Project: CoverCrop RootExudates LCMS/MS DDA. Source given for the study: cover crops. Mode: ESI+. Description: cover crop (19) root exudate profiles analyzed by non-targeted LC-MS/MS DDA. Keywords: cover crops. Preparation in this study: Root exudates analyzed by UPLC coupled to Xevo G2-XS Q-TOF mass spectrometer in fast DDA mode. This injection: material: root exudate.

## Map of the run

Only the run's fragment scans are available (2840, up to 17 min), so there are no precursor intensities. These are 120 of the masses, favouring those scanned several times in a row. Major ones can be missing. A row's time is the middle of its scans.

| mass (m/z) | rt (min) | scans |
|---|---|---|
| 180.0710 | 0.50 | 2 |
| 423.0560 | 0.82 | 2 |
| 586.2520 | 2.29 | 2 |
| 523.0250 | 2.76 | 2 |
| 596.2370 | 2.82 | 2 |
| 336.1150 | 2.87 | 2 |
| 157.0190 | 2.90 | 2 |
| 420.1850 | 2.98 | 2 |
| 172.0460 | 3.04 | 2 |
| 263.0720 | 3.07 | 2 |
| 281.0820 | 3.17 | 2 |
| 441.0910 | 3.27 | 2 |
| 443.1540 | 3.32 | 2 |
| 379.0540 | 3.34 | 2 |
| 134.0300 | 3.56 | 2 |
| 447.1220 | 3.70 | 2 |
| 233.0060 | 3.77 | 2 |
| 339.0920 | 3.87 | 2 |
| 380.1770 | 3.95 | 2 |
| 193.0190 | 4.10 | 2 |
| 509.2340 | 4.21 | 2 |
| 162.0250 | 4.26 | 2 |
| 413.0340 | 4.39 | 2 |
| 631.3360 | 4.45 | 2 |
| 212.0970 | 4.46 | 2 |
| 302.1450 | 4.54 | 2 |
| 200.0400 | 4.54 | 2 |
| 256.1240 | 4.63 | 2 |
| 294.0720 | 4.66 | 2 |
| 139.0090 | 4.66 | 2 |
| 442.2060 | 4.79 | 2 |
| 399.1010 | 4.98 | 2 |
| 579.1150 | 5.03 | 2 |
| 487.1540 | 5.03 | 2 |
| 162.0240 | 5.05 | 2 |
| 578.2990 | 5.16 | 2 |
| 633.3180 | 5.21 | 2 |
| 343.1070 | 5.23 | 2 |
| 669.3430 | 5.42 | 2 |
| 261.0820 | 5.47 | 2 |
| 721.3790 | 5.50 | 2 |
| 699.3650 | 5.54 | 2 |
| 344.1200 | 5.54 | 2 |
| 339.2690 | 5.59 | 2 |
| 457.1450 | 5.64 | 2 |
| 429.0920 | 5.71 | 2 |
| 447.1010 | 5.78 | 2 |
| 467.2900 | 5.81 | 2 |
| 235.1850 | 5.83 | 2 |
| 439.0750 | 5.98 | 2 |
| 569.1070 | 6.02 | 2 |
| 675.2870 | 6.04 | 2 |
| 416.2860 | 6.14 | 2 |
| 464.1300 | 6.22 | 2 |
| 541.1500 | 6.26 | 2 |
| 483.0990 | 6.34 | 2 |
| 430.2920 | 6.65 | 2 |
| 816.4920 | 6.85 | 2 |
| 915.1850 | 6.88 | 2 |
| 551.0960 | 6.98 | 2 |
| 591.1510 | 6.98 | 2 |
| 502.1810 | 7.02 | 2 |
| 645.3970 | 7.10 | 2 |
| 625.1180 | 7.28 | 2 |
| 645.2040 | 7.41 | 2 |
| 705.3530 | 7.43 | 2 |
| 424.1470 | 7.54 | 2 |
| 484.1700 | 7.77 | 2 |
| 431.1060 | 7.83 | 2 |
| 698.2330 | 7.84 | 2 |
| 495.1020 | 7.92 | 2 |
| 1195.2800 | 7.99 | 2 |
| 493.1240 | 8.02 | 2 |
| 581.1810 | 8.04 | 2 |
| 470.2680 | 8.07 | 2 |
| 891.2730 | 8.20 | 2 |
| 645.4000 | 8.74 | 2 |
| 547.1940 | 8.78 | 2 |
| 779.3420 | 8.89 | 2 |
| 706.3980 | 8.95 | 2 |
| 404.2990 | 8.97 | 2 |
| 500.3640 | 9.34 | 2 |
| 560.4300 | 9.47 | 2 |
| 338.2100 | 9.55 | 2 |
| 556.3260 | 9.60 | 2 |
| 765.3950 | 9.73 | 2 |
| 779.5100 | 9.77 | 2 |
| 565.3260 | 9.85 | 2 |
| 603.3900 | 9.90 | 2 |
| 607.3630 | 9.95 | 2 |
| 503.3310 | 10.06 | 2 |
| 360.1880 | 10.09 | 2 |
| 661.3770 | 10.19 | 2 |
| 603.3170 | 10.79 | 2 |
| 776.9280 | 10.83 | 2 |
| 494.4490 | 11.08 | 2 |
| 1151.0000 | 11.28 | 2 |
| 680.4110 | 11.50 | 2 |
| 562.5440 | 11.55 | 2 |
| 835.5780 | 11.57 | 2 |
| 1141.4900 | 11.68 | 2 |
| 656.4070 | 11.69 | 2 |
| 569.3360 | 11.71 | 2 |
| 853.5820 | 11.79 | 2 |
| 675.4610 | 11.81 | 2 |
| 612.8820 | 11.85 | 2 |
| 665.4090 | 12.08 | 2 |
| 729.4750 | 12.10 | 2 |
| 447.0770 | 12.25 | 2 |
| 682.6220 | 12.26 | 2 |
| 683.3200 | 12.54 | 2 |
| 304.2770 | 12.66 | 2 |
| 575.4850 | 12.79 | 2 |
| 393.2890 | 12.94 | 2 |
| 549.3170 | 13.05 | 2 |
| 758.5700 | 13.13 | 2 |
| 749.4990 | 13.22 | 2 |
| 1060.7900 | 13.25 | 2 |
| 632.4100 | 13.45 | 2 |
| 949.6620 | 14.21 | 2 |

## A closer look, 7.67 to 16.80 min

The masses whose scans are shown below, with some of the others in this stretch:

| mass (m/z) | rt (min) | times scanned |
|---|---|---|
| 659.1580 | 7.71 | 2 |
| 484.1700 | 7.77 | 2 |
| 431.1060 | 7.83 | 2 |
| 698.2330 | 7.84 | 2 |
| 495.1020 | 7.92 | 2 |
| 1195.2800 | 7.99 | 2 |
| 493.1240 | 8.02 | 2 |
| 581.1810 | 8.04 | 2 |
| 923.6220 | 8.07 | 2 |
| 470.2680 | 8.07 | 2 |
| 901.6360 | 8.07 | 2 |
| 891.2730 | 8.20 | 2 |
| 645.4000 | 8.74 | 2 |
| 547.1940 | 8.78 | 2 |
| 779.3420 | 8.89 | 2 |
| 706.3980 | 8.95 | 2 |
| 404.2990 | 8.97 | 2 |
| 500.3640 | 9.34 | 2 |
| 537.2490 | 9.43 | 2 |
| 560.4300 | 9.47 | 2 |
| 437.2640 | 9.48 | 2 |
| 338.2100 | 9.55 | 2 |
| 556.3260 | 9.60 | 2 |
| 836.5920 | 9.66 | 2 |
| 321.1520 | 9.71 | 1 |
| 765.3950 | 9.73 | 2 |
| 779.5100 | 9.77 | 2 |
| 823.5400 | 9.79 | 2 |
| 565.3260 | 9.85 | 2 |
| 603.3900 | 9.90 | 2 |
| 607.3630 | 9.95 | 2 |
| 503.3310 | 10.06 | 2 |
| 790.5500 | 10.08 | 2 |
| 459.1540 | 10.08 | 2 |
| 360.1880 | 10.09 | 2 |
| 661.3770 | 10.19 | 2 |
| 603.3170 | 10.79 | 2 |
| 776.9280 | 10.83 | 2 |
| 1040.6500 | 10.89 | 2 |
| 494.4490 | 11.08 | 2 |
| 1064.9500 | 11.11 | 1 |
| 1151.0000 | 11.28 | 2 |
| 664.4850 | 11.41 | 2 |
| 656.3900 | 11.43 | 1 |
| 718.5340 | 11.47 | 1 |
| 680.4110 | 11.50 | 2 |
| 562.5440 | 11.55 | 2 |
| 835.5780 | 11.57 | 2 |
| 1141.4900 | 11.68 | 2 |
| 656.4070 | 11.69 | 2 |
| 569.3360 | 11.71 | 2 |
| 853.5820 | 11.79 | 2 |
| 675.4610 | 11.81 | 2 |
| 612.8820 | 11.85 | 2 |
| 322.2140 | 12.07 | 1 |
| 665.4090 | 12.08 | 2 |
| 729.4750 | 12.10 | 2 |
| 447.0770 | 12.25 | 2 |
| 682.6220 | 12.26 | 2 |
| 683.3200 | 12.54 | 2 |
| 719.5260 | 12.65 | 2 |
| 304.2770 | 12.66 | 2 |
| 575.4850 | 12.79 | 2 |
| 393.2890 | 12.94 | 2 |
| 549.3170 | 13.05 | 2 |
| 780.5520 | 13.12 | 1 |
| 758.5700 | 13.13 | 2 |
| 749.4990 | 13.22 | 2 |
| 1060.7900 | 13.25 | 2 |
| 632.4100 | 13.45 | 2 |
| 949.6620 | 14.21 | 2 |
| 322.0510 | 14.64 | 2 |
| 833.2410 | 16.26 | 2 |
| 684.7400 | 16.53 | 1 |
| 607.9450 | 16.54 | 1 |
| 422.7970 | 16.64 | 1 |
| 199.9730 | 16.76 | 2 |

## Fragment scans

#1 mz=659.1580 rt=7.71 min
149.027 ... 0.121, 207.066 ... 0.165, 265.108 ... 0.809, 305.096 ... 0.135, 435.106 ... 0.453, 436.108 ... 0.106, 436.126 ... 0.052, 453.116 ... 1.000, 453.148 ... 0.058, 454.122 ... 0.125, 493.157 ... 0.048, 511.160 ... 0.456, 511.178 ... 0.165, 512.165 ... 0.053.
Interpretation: Tentative composition C29H32NaO16+.
Peak assignments: 207.066 C11H11O4+ | 265.108 C14H17O5+

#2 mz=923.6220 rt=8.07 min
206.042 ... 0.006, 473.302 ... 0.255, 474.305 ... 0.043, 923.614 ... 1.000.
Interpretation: Tentative composition C44H92N4NaO10S2+. This ion alone may not settle the call.

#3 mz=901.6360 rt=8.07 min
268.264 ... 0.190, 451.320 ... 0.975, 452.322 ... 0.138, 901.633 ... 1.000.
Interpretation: Tentative composition C44H93N4O10S2+.
Peak assignments: 268.264 C17H34NO+ | 901.633 C44H93N4O10S2+ precursor

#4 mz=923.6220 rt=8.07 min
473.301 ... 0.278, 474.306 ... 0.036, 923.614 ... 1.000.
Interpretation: Tentative composition C44H92N4NaO10S2+. This ion alone may not settle the call.

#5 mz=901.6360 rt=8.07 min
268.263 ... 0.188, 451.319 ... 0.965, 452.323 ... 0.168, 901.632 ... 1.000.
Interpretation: Tentative composition C44H93N4O10S2+.
Peak assignments: 268.263 C17H34NO+ | 901.632 C44H93N4O10S2+ precursor

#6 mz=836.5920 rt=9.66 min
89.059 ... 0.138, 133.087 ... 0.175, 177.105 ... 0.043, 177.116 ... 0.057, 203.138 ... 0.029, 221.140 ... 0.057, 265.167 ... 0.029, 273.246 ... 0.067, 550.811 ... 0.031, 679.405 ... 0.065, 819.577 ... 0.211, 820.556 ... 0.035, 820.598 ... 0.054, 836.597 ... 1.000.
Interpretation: Ion formula C40H86NO16+; adduct and structure open. Class: Organooxygen compounds. A better scan would help confirm this.
Peak assignments: 89.059 C4H9O2+ | 133.087 C6H13O3+ | 221.140 C10H21O5+ | 679.405 C30H63O16+ | 820.556 C39H82NO16+ | 836.597 C40H86NO16+ precursor

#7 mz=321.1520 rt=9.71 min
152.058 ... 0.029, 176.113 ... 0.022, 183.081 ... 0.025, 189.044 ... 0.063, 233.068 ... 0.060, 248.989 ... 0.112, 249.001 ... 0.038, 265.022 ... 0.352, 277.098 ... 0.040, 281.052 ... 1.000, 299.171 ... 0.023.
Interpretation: Likely siloxane background ion.

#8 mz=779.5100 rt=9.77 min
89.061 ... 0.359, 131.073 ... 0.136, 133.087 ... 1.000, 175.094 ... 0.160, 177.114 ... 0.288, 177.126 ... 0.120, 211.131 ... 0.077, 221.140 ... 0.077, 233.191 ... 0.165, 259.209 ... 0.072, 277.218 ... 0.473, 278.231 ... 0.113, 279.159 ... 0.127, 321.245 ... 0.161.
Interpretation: Tentative composition C40H75O14+. This ion alone may not settle the call.
Peak assignments: 89.061 C4H9O2+ | 133.087 C6H13O3+ | 177.126 C12H17O+ | 211.131 C12H19O3+ | 221.140 C10H21O5+ | 233.191 C16H25O+ | 277.218 C18H29O2+ | 279.159 C16H23O4+ | 321.245 C20H33O3+

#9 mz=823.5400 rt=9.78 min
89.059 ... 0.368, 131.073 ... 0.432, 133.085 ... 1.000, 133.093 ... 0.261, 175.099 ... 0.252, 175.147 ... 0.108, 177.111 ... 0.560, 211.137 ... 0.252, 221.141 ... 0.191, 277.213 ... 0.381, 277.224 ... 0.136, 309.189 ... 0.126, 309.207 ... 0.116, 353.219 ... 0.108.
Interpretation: Tentative composition C42H79O15+. This ion alone may not settle the call.
Peak assignments: 89.059 C4H9O2+ | 133.085 C6H13O3+ | 175.147 C13H19+ | 177.111 C8H17O4+ | 309.189 C14H29O7+ | 309.207 C18H29O4+ | 353.219 C16H33O8+

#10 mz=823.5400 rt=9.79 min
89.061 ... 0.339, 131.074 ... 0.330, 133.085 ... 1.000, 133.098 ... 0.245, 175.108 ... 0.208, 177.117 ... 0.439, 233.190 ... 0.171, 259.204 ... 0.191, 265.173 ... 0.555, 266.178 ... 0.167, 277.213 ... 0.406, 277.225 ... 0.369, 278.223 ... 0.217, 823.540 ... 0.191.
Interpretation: Tentative composition C42H79O15+. This ion alone may not settle the call.

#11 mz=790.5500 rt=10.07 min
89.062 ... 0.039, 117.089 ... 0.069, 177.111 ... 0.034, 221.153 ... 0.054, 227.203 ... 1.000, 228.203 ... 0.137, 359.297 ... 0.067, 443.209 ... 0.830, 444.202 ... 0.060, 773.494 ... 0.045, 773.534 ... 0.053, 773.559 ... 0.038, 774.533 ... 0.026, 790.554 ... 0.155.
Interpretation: Tentatively CCCCCCCCCCCC(=O)OCCOCCOCCOCCOCCOCCOCCOCCOCCOCCOCCOCCOCCO or a related isomer (C38H76O15, [M+NH4]+). A better scan would help confirm this.
Peak assignments: 221.153 C14H21O2+ | 227.203 C14H27O2+ | 359.297 C24H39O2+ | 790.554 C38H80NO15+ precursor

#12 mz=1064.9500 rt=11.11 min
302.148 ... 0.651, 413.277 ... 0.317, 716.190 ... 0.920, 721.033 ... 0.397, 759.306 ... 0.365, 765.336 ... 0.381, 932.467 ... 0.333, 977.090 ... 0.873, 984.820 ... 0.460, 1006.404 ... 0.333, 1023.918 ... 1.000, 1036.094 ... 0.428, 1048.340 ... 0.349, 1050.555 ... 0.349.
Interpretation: Tentative composition C69H126NO6+. A better scan would help confirm this.

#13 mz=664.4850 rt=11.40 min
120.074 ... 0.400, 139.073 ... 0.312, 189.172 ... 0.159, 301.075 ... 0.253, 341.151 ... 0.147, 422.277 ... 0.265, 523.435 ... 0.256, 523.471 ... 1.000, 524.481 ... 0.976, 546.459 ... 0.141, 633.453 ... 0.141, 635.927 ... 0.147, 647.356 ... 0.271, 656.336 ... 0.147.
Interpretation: Tentative composition C35H71NO8P+.

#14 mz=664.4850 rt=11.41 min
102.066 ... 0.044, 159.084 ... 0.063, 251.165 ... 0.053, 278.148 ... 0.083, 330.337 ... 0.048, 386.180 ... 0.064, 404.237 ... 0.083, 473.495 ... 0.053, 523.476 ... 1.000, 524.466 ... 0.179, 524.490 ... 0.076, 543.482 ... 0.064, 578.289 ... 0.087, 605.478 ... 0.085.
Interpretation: Tentative composition C35H71NO8P+.
Peak assignments: 251.165 C15H23O3+ | 330.337 C20H44NO2+ | 404.237 C16H39NO8P+ | 523.476 C33H63O4+ | 524.466 C32H62NO4+

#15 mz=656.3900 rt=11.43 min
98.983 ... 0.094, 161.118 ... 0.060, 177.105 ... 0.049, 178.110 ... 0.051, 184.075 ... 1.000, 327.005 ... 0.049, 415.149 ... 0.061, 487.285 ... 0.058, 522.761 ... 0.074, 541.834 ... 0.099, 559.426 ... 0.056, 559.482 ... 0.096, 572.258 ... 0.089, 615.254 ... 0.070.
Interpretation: Tentative composition C34H59NO9P+.
Peak assignments: 98.983 H4O4P+ | 161.118 C8H17O3+ | 415.149 C19H28O8P+ | 487.285 C25H44O7P+

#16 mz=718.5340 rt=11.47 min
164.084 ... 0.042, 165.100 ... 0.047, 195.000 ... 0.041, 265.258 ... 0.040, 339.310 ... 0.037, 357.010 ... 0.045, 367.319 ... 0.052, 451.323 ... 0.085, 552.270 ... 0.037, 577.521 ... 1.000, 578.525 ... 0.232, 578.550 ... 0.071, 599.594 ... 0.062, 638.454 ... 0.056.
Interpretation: Ion formula C39H77NO8P+; adduct and structure open. Class: Glycerophospholipids.
Peak assignments: 367.319 C23H43O3+ | 577.521 C37H69O4+ | 578.550 C37H72NO3+ | 638.454 C36H65NO6P+

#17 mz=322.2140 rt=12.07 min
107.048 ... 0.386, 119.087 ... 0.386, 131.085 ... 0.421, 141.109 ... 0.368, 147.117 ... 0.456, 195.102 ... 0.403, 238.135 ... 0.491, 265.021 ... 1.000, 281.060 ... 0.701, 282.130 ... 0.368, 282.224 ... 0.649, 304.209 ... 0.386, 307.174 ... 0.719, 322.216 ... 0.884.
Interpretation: Likely siloxane background ion. A better scan would help confirm this.

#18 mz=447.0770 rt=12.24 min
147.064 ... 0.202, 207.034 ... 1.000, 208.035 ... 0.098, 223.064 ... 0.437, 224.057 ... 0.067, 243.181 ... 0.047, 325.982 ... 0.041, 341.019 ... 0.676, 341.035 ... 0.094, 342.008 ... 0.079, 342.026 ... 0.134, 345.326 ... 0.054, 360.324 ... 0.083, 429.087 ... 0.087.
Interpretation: Likely siloxane background ion.

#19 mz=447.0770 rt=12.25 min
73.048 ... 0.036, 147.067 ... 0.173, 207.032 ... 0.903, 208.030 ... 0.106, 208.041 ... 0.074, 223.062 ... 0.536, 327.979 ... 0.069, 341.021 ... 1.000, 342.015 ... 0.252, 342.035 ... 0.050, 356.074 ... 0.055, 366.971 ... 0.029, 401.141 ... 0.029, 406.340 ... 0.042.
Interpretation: Likely siloxane background ion.

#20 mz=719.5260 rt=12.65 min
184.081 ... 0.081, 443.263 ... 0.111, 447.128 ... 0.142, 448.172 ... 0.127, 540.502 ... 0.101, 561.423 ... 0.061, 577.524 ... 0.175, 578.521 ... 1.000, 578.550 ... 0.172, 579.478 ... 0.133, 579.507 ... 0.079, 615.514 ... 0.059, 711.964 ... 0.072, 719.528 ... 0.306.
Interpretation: Tentative composition C39H76O9P+.
Ranked candidates for C39H75O9P [M+H]+: CCCCCCC=CCCCCCCCCCC(=O)OC(COC(=O)CCCCCCCCCCCCCCC)COP(=O)(O)OCCO 0.44 | not listed 0.56
Peak assignments: 561.423 C31H62O6P+ | 577.524 C37H69O4+ | 579.507 C33H72O5P+ | 719.528 C39H76O9P+ precursor

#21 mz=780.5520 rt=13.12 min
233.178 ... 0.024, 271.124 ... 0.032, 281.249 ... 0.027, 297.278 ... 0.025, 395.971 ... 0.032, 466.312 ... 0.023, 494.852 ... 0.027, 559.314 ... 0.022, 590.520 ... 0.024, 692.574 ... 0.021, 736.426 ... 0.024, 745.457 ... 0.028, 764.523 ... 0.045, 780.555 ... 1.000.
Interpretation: Tentative composition C42H80NNaO8P+. This ion alone may not settle the call.

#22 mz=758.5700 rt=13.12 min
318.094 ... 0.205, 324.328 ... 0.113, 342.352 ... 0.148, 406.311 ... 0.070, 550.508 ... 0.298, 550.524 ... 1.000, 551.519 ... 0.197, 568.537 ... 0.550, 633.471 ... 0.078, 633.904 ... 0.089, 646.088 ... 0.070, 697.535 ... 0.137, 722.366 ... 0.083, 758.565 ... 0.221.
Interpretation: C42H81NO8P+; most likely C42H80NO8P as [M+H]+. No structure assigned. A better scan would help confirm this.
Peak assignments: 324.328 C21H42NO+ | 551.519 C39H67O+ | 758.565 C42H81NO8P+ precursor

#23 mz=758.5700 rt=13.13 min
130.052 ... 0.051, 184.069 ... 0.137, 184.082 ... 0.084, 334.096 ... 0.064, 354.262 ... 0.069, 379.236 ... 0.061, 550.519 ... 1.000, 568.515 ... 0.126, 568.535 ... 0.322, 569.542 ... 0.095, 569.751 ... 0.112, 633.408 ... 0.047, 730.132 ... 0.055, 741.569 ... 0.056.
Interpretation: C42H81NO8P+; most likely C42H80NO8P as [M+H]+. No structure assigned.
Peak assignments: 354.262 C20H36NO4+ | 550.519 C35H68NO3+

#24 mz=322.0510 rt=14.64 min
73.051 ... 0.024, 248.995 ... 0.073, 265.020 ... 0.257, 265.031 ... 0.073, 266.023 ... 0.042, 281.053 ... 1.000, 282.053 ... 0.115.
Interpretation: Likely siloxane background ion.

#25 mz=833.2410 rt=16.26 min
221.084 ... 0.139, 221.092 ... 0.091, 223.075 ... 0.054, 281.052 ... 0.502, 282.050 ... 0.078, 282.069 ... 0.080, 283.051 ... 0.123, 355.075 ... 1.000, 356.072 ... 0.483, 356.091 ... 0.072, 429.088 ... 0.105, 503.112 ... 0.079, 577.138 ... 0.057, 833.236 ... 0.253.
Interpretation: Likely siloxane background ion.

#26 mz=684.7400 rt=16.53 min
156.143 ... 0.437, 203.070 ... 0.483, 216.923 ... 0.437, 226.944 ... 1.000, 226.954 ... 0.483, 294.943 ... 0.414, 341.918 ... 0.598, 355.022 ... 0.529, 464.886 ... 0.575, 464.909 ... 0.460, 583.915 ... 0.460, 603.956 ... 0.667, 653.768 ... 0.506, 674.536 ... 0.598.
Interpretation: Likely inorganic or metal-containing ion.

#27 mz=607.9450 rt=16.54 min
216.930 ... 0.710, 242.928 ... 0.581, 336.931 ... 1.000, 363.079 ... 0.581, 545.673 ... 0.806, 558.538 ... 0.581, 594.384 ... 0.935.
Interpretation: Likely inorganic or metal-containing ion.

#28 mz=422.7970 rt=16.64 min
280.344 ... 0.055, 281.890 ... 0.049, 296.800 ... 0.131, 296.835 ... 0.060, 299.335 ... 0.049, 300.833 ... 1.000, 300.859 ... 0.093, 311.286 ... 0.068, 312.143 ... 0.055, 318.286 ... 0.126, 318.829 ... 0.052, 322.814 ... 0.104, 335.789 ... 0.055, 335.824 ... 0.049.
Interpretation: Likely inorganic or metal-containing ion.

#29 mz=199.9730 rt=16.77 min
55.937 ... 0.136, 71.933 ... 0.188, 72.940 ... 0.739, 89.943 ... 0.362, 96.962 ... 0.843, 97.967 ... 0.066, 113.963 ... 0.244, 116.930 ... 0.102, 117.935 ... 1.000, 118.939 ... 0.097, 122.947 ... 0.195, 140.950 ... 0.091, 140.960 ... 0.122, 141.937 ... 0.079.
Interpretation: Likely inorganic or metal-containing ion.

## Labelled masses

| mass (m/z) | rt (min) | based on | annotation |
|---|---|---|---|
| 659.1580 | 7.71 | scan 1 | tentatively C29H32NaO16+ |
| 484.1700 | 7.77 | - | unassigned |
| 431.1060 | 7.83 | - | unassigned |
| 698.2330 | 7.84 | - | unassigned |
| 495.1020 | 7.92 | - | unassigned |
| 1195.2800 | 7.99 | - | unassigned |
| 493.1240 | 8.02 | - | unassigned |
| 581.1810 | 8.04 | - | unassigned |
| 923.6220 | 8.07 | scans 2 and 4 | tentatively C44H92N4NaO10S2+ |
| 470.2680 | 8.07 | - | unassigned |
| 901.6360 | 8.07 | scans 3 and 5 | tentatively C44H93N4O10S2+ |
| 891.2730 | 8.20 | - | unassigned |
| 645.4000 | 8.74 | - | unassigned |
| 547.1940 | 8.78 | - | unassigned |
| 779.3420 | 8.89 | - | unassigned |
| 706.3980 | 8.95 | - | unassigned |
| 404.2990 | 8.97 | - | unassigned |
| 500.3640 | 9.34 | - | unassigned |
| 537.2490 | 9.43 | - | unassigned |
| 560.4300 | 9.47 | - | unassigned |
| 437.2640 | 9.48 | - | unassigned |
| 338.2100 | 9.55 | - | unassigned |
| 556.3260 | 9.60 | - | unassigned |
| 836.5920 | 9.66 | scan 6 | probably C40H86NO16+ |
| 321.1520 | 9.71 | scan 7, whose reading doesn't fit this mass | unassigned |
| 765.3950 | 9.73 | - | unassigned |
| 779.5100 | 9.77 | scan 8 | tentatively C40H75O14+ |
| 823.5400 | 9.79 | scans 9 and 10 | tentatively C42H79O15+ |
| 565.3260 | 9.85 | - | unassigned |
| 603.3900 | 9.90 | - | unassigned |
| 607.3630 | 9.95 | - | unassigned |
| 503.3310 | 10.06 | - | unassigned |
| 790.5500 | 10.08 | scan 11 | tentatively CCCCCCCCCCCC(=O)OCCOCCOCCOCCOCCOCCOCCOCCOCCOCCOCCOCCOCCO or an isomer, C38H76O15 [M+NH4]+, usually a lab contaminant |
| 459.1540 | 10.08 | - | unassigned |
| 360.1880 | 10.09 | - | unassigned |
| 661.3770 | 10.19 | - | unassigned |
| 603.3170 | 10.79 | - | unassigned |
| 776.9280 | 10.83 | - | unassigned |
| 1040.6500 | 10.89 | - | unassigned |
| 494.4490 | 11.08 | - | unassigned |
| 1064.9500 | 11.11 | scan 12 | tentatively C69H126NO6+ |
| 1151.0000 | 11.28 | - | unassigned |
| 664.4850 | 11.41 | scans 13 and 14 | tentatively C35H71NO8P+ |
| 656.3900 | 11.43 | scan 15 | tentatively C34H59NO9P+ |
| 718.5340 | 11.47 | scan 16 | C39H77NO8P+ |
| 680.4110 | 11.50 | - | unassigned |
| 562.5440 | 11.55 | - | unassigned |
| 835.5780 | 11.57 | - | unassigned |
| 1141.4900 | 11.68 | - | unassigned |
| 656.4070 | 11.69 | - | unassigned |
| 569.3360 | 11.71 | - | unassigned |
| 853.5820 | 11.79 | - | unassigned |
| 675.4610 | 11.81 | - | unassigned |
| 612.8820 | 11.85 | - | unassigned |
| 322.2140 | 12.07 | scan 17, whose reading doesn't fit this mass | unassigned |
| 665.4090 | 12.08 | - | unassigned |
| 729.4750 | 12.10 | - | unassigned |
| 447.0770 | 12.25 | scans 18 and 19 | probably a siloxane background ion |
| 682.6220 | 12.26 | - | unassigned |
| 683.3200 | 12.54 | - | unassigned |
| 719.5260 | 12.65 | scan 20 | tentatively C39H76O9P+ |
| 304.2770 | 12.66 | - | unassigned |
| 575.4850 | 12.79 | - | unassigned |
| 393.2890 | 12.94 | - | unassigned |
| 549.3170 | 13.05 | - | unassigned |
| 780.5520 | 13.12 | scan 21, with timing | probably [M+Na]+ of the molecule that gives 758.5700 (C42H80NO8P) |
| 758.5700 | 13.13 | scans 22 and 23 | probably C42H80NO8P [M+H]+ |
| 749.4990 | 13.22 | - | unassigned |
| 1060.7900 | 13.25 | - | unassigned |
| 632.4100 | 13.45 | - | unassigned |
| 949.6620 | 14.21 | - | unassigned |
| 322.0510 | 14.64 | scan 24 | probably a siloxane background ion |
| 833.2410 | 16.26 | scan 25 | probably a siloxane background ion |
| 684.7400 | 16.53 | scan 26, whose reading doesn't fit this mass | unassigned |
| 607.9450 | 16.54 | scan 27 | probably an inorganic or metal-containing ion |
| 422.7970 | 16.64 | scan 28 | probably an inorganic or metal-containing ion |
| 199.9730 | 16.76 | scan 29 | probably an inorganic or metal-containing ion |

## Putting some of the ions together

- At 13.13 min, 2 masses probably come from one molecule, C42H80NO8P: 758.5700 [M+H]+ and 780.5520 [M+Na]+.